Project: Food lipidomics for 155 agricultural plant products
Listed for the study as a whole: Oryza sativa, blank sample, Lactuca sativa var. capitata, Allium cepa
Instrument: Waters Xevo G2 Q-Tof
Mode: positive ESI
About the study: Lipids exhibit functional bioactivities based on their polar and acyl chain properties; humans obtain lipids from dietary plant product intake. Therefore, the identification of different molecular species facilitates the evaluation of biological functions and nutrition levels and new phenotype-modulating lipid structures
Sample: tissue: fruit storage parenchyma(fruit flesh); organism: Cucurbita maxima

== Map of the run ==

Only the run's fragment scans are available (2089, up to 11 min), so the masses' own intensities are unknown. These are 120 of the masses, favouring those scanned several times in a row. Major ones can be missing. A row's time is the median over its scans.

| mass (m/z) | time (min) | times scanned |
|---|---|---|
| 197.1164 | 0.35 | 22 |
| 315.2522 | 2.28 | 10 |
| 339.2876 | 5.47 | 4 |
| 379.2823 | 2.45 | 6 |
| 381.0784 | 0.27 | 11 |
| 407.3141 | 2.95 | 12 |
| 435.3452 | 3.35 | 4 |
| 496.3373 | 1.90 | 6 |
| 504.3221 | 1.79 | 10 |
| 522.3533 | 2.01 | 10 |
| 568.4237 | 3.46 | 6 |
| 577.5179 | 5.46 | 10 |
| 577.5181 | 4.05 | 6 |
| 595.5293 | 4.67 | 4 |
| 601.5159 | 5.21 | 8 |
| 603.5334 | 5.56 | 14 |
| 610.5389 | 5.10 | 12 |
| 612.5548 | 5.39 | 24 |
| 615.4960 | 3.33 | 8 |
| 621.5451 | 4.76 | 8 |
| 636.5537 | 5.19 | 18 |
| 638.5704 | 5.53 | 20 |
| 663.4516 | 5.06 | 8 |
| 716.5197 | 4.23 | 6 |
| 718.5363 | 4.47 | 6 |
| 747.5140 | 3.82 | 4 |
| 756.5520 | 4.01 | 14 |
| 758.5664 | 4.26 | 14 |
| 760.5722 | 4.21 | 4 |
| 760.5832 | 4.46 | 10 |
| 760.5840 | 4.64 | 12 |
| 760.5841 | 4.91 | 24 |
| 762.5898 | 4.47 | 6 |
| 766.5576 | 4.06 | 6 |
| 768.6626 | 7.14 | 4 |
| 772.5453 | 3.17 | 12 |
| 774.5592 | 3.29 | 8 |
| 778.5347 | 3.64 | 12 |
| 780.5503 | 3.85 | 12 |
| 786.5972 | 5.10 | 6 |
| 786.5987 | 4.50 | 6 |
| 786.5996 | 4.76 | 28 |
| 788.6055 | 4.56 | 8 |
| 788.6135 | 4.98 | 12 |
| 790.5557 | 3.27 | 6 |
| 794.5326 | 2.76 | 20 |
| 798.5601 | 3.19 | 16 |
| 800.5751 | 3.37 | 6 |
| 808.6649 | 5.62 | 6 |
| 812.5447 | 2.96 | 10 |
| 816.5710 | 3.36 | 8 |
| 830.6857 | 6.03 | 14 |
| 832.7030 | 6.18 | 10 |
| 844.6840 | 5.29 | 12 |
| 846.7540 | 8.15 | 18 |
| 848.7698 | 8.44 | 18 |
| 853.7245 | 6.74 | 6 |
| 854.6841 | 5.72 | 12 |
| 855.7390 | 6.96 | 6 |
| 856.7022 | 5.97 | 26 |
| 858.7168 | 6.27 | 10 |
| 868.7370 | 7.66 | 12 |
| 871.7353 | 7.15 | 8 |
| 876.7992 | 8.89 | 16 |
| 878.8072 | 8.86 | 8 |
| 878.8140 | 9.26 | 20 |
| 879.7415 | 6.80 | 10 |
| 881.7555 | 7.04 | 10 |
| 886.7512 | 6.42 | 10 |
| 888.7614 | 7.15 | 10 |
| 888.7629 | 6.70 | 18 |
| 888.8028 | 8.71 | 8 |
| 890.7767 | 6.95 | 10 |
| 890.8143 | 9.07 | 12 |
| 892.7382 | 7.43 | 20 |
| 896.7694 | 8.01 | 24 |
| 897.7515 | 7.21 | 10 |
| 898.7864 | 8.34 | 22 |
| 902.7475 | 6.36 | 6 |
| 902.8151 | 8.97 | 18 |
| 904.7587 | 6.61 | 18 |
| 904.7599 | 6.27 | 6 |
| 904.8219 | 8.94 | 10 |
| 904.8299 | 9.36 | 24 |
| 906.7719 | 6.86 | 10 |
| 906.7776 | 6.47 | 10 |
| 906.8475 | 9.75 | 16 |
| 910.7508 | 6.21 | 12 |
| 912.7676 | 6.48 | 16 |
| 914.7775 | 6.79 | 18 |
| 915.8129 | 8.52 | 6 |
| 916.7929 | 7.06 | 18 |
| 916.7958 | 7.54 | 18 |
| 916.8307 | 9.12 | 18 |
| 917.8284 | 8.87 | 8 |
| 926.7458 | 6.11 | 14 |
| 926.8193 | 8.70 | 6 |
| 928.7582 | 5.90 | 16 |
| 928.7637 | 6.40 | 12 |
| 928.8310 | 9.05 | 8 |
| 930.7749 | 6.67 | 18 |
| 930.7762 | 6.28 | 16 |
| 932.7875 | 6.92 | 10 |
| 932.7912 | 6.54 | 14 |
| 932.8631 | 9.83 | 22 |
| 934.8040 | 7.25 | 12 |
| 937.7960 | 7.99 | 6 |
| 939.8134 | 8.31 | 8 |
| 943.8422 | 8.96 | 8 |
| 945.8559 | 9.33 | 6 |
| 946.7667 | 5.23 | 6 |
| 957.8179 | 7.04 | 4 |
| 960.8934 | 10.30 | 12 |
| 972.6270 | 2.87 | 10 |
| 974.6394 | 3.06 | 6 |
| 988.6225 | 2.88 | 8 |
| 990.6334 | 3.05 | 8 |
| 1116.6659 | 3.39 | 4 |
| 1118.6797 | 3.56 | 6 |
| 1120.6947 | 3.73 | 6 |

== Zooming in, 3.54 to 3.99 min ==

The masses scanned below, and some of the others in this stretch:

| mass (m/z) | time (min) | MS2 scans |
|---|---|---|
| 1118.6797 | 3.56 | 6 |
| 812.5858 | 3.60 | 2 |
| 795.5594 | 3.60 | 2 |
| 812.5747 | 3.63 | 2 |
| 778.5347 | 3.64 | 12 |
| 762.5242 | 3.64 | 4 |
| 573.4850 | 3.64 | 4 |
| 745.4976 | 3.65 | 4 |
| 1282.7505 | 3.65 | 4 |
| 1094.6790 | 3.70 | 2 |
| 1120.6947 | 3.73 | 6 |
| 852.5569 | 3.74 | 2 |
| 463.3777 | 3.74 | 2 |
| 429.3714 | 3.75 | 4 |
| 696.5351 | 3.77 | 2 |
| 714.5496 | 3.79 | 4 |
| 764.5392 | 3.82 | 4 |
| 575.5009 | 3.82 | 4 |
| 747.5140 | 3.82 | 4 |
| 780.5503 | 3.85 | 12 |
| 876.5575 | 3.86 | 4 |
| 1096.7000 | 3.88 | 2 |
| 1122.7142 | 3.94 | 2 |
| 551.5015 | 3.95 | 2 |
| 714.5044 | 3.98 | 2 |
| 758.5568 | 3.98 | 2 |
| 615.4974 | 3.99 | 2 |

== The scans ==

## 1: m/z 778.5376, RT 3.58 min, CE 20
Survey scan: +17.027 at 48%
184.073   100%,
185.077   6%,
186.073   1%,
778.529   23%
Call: Likely formula C44H76NO8P ([M+H]+, ion C44H77NO8P+). Estimated probability 0.88. Likely class: Glycerophospholipids.
Annotated peaks:
- 184.073 C5H15NO4P+

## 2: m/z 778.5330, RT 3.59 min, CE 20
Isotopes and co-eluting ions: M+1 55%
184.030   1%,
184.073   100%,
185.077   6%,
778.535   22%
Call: Likely formula C44H76NO8P ([M+H]+, ion C44H77NO8P+). Estimated probability 0.81.
Annotated peaks:
- 184.073 C5H15NO4P+
- 778.535 C44H77NO8P+ precursor

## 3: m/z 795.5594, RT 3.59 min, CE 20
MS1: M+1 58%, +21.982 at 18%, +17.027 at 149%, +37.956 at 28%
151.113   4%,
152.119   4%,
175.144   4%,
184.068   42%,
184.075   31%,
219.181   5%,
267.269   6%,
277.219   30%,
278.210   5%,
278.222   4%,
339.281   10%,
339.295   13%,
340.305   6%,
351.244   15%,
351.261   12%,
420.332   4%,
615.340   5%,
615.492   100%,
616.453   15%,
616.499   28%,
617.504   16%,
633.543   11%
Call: Elutes with scan 1, and the two masses fit one molecule, C44H76NO8P, as [M+H]+ there and [M+NH4]+ here. So this ion is probably C44H80N2O8P+.

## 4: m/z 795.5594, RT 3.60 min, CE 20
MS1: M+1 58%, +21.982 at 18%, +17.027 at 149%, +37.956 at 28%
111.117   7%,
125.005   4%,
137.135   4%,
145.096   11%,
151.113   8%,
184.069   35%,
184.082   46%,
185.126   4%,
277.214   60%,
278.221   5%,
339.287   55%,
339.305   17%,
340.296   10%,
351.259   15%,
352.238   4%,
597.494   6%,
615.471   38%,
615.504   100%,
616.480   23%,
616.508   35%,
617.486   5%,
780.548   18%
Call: Appears at about the same time as scan 1, and the two masses fit one molecule, C44H76NO8P, as [M+H]+ there and [M+NH4]+ here. From this scan alone: By mass alone: 151.113 C10H15O+, 111.117 C8H15+.

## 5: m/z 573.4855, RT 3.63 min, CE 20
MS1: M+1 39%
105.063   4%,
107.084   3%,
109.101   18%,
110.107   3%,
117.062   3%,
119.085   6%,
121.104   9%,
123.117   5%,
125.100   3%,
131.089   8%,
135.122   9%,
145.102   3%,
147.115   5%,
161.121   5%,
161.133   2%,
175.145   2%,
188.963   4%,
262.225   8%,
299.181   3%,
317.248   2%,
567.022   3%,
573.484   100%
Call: Best ion formula, uncertain: C37H65O4+.

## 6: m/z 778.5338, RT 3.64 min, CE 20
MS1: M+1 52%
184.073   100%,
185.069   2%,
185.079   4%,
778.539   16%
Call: Likely formula C44H76NO8P ([M+H]+, ion C44H77NO8P+). Estimated probability 0.86. Likely class: Glycerophospholipids.
Annotated peaks:
- 184.073 C5H15NO4P+
- 778.539 C44H77NO8P+ precursor

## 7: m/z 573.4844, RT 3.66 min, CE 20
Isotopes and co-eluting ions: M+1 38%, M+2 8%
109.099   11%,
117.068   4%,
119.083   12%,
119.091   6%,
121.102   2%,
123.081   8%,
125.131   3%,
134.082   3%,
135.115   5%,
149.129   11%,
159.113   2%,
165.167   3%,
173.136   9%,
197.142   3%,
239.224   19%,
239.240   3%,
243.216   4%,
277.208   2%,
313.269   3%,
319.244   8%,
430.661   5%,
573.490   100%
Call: Best ion formula, uncertain: C37H65O4+. A better scan would help confirm this.

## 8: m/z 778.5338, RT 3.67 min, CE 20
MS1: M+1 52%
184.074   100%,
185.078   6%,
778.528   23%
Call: Likely formula C44H76NO8P ([M+H]+, ion C44H77NO8P+). Estimated probability 0.81. Likely class: Glycerophospholipids.
Annotated peaks:
- 184.074 C5H15NO4P+

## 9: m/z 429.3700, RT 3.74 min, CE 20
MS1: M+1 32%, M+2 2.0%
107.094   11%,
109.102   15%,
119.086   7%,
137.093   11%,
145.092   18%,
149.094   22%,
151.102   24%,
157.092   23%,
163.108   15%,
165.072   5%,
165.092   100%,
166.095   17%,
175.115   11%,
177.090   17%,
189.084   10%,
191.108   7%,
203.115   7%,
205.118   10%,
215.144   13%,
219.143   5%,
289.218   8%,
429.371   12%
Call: Best ion formula, uncertain: C29H49O2+. Much of the strong signal is not assigned to this ion.

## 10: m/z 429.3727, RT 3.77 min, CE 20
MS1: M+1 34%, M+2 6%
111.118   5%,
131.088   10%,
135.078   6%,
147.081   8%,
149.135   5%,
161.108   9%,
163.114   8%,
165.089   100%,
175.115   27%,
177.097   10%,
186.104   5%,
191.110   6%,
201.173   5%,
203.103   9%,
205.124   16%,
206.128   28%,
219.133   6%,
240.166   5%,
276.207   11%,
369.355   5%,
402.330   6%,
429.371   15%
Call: The ion is C29H49O2+.

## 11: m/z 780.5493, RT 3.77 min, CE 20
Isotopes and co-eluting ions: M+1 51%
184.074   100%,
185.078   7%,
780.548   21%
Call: Likely formula C44H78NO8P ([M+H]+, ion C44H79NO8P+). Estimated probability 0.88. Likely class: Glycerophospholipids. A better scan would help confirm this.
Annotated peaks:
- 184.074 C5H15NO4P+
- 780.548 C44H79NO8P+ precursor

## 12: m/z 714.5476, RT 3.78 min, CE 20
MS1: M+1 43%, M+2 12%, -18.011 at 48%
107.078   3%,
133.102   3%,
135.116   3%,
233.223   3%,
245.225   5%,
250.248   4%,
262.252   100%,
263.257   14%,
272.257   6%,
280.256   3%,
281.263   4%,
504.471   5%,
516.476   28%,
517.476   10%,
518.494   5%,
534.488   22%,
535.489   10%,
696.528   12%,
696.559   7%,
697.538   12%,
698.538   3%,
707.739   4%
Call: Tentatively the lipid HexCer 34:2;O3 (C40H75NO9, [M+H]+). Estimated probability 0.51.
Annotated peaks:
- 245.225 C18H29+
- 262.252 C18H32N+
- 272.257 C16H34NO2+
- 516.476 C34H62NO2+ loss of C6H14O7
- 517.476 C38H61+
- 518.494 C34H64NO2+ loss of C6H12O7
- 534.488 C34H64NO3+ loss of C6H12O6

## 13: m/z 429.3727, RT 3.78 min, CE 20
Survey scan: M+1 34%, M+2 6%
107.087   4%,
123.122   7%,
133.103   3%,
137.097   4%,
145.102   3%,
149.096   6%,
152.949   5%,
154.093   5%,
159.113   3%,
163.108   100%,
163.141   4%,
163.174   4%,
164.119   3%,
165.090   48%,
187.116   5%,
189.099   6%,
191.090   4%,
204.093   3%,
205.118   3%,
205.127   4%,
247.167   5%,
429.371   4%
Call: The ion is C29H49O2+. A better scan would help confirm this. Much of the strong signal is not assigned to this ion.

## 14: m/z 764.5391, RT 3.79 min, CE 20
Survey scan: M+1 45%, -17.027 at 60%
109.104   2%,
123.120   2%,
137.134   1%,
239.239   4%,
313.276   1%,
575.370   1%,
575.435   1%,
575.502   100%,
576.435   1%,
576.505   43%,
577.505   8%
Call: Fragments are those of a phosphatidylglycerol (or its isomer BMP). Mass fits PG 34:2, C40H75O10P, as [M+NH4]+.
Annotated peaks:
- 575.502 C37H67O4+
- 577.505 C33H69O7+ loss of C7H10NO3P

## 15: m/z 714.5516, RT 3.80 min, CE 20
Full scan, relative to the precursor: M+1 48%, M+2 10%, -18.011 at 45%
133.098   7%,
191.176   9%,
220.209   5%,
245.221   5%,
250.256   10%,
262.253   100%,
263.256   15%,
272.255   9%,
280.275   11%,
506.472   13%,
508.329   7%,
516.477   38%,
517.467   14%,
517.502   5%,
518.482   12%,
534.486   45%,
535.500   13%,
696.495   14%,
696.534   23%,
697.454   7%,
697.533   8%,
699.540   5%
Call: Likely the lipid HexCer 34:2;O3 (C40H75NO9, [M+H]+). Estimated probability 0.74.
Annotated peaks:
- 262.253 C18H32N+
- 516.477 C34H62NO2+ loss of C6H14O7
- 517.502 C35H65O2+ loss of C5H11NO7
- 534.486 C34H64NO3+ loss of C6H12O6

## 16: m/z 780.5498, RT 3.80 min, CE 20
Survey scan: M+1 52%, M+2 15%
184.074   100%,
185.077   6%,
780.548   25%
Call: Likely formula C44H78NO8P ([M+H]+, ion C44H79NO8P+). Estimated probability 0.90. Likely class: Glycerophospholipids. A better scan would help confirm this.
Annotated peaks:
- 184.074 C5H15NO4P+
- 780.548 C44H79NO8P+ precursor

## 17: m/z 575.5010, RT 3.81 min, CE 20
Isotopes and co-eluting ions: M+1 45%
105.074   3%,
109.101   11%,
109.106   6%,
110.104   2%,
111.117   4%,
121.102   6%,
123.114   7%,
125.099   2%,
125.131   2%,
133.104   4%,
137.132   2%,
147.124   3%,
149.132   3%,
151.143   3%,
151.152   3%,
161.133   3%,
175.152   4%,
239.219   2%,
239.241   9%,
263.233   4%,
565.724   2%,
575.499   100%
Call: By mass alone: 161.133 C12H17+, 147.124 C5H15N4O+, 137.132 C10H17+, 121.102 C9H13+, 111.117 C8H15+, 109.101 C8H13+.

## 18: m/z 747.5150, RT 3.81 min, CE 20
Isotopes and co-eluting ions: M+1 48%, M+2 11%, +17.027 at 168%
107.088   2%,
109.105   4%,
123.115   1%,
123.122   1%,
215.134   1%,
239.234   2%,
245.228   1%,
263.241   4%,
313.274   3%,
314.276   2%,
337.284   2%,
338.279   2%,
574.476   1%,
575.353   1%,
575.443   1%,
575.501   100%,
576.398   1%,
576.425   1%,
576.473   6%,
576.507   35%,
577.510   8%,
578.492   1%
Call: Elutes with scan 14, and the two masses fit one molecule, C40H75O10P, as [M+NH4]+ there and [M+H]+ here. That would make the ion C40H76O10P+.
Annotated peaks:
- 575.501 C37H67O4+ loss of C3H9O6P

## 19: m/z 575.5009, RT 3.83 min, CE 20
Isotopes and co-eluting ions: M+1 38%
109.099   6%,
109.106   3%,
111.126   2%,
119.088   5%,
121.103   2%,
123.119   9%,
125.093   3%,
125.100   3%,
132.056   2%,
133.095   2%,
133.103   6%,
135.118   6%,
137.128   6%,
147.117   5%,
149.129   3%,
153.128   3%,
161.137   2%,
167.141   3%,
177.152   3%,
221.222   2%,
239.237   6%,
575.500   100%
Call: Best ion formula, uncertain: C37H67O4+.

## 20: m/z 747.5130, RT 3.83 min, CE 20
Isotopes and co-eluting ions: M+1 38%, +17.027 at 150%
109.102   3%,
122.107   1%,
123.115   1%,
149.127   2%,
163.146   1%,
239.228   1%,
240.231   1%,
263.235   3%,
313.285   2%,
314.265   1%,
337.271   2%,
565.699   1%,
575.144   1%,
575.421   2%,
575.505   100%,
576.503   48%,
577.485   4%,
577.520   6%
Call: Elutes with scan 14, and together they fit one molecule, C40H75O10P, as [M+NH4]+ there and [M+H]+ here. So this ion is probably C40H76O10P+.
Annotated peaks:
- 575.505 C37H67O4+ loss of C3H9O6P
- 577.520 C37H69O4+ loss of C3H7O6P

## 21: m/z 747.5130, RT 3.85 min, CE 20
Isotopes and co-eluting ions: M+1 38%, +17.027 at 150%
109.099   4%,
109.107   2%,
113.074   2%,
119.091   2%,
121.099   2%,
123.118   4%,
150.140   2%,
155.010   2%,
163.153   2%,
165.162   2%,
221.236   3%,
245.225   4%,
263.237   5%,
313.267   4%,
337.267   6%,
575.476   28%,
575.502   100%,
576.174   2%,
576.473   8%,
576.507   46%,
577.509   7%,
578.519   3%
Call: Elutes with scan 14, and together they fit one molecule, C40H75O10P, as [M+NH4]+ there and [M+H]+ here. The ion is then C40H76O10P+.
Annotated peaks:
- 263.237 C18H31O+
- 575.476 C33H68O5P+ loss of C7H8O5
- 575.502 C37H67O4+ loss of C3H9O6P

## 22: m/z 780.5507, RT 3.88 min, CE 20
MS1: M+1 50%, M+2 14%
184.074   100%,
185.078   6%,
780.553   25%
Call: Likely formula C44H78NO8P ([M+H]+, ion C44H79NO8P+). Estimated probability 0.90. Likely class: Glycerophospholipids. A better scan would help confirm this.
Annotated peaks:
- 184.074 C5H15NO4P+
- 780.553 C44H79NO8P+ precursor

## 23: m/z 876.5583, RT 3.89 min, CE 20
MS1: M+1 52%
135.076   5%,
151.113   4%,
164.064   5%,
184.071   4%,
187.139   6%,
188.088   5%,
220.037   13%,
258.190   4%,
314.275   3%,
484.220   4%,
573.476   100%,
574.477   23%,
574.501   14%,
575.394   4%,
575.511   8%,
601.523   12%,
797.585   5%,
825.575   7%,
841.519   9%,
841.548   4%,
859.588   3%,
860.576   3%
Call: Best ion formula, uncertain: C45H83NO13P+. Estimated probability 0.58.
Annotated peaks:
- 220.037 C7H11NO5P+
- 574.501 C33H68NO6+
- 841.519 C45H78O12P+ loss of H2O + NH3

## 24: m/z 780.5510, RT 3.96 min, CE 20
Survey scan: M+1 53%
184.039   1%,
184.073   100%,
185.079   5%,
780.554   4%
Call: Likely formula C44H78NO8P ([M+H]+, ion C44H79NO8P+). Estimated probability 0.81. Likely class: Glycerophospholipids.
Annotated peaks:
- 184.073 C5H15NO4P+
- 780.554 C44H79NO8P+ precursor

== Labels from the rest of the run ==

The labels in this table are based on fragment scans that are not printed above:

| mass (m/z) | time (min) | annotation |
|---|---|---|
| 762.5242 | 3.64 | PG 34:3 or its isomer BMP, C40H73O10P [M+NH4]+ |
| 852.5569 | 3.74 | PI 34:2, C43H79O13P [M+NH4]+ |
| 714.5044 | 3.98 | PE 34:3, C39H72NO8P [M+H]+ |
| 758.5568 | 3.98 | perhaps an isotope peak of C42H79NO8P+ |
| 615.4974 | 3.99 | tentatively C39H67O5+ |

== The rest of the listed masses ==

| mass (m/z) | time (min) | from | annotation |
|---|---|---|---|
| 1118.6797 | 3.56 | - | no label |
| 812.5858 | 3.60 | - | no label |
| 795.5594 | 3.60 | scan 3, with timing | probably [M+NH4]+ of the molecule that gives 778.5347 (C44H76NO8P) |
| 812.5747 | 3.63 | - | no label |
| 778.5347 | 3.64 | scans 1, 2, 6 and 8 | probably C44H76NO8P [M+H]+ |
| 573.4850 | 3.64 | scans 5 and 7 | tentatively C37H65O4+ |
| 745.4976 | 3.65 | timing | probably [M+H]+ of the molecule that gives 762.5242 (PG 34:3 or its isomer BMP) |
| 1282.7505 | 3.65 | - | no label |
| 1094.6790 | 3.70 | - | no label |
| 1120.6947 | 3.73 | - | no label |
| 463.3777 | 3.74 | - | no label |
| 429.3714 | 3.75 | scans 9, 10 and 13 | tentatively C29H49O2+ (the spectrum may be mixed) |
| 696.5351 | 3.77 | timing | probably [M+H-H2O]+ of the molecule that gives 714.5496 (likely HexCer 34:2;O3) |
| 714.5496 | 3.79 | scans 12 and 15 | likely HexCer 34:2;O3, C40H75NO9 [M+H]+ |
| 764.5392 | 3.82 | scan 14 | PG 34:2 or its isomer BMP, C40H75O10P [M+NH4]+ |
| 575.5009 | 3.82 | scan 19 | tentatively C37H67O4+ |
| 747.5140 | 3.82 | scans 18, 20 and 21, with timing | probably [M+H]+ of the molecule that gives 764.5392 (PG 34:2 or its isomer BMP) |
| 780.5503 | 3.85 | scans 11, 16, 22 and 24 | probably C44H78NO8P [M+H]+ |
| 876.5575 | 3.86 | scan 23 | tentatively C45H83NO13P+ |
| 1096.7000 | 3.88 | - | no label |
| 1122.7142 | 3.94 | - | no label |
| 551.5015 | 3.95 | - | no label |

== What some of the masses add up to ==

- At 3.64 min, 2 masses probably come from one molecule, C44H76NO8P: 778.5347 [M+H]+ and 795.5594 [M+NH4]+.
- At 3.64 min, 2 masses probably come from one molecule, PG 34:3 or its isomer BMP (C40H73O10P): 762.5242 [M+NH4]+ and 745.4976 [M+H]+.
- At 3.79 min, 2 masses probably come from one molecule, likely HexCer 34:2;O3 (C40H75NO9): 714.5496 [M+H]+ and 696.5351 [M+H-H2O]+.
- At 3.82 min, 2 masses probably come from one molecule, PG 34:2 or its isomer BMP (C40H75O10P): 764.5392 [M+NH4]+ and 747.5140 [M+H]+.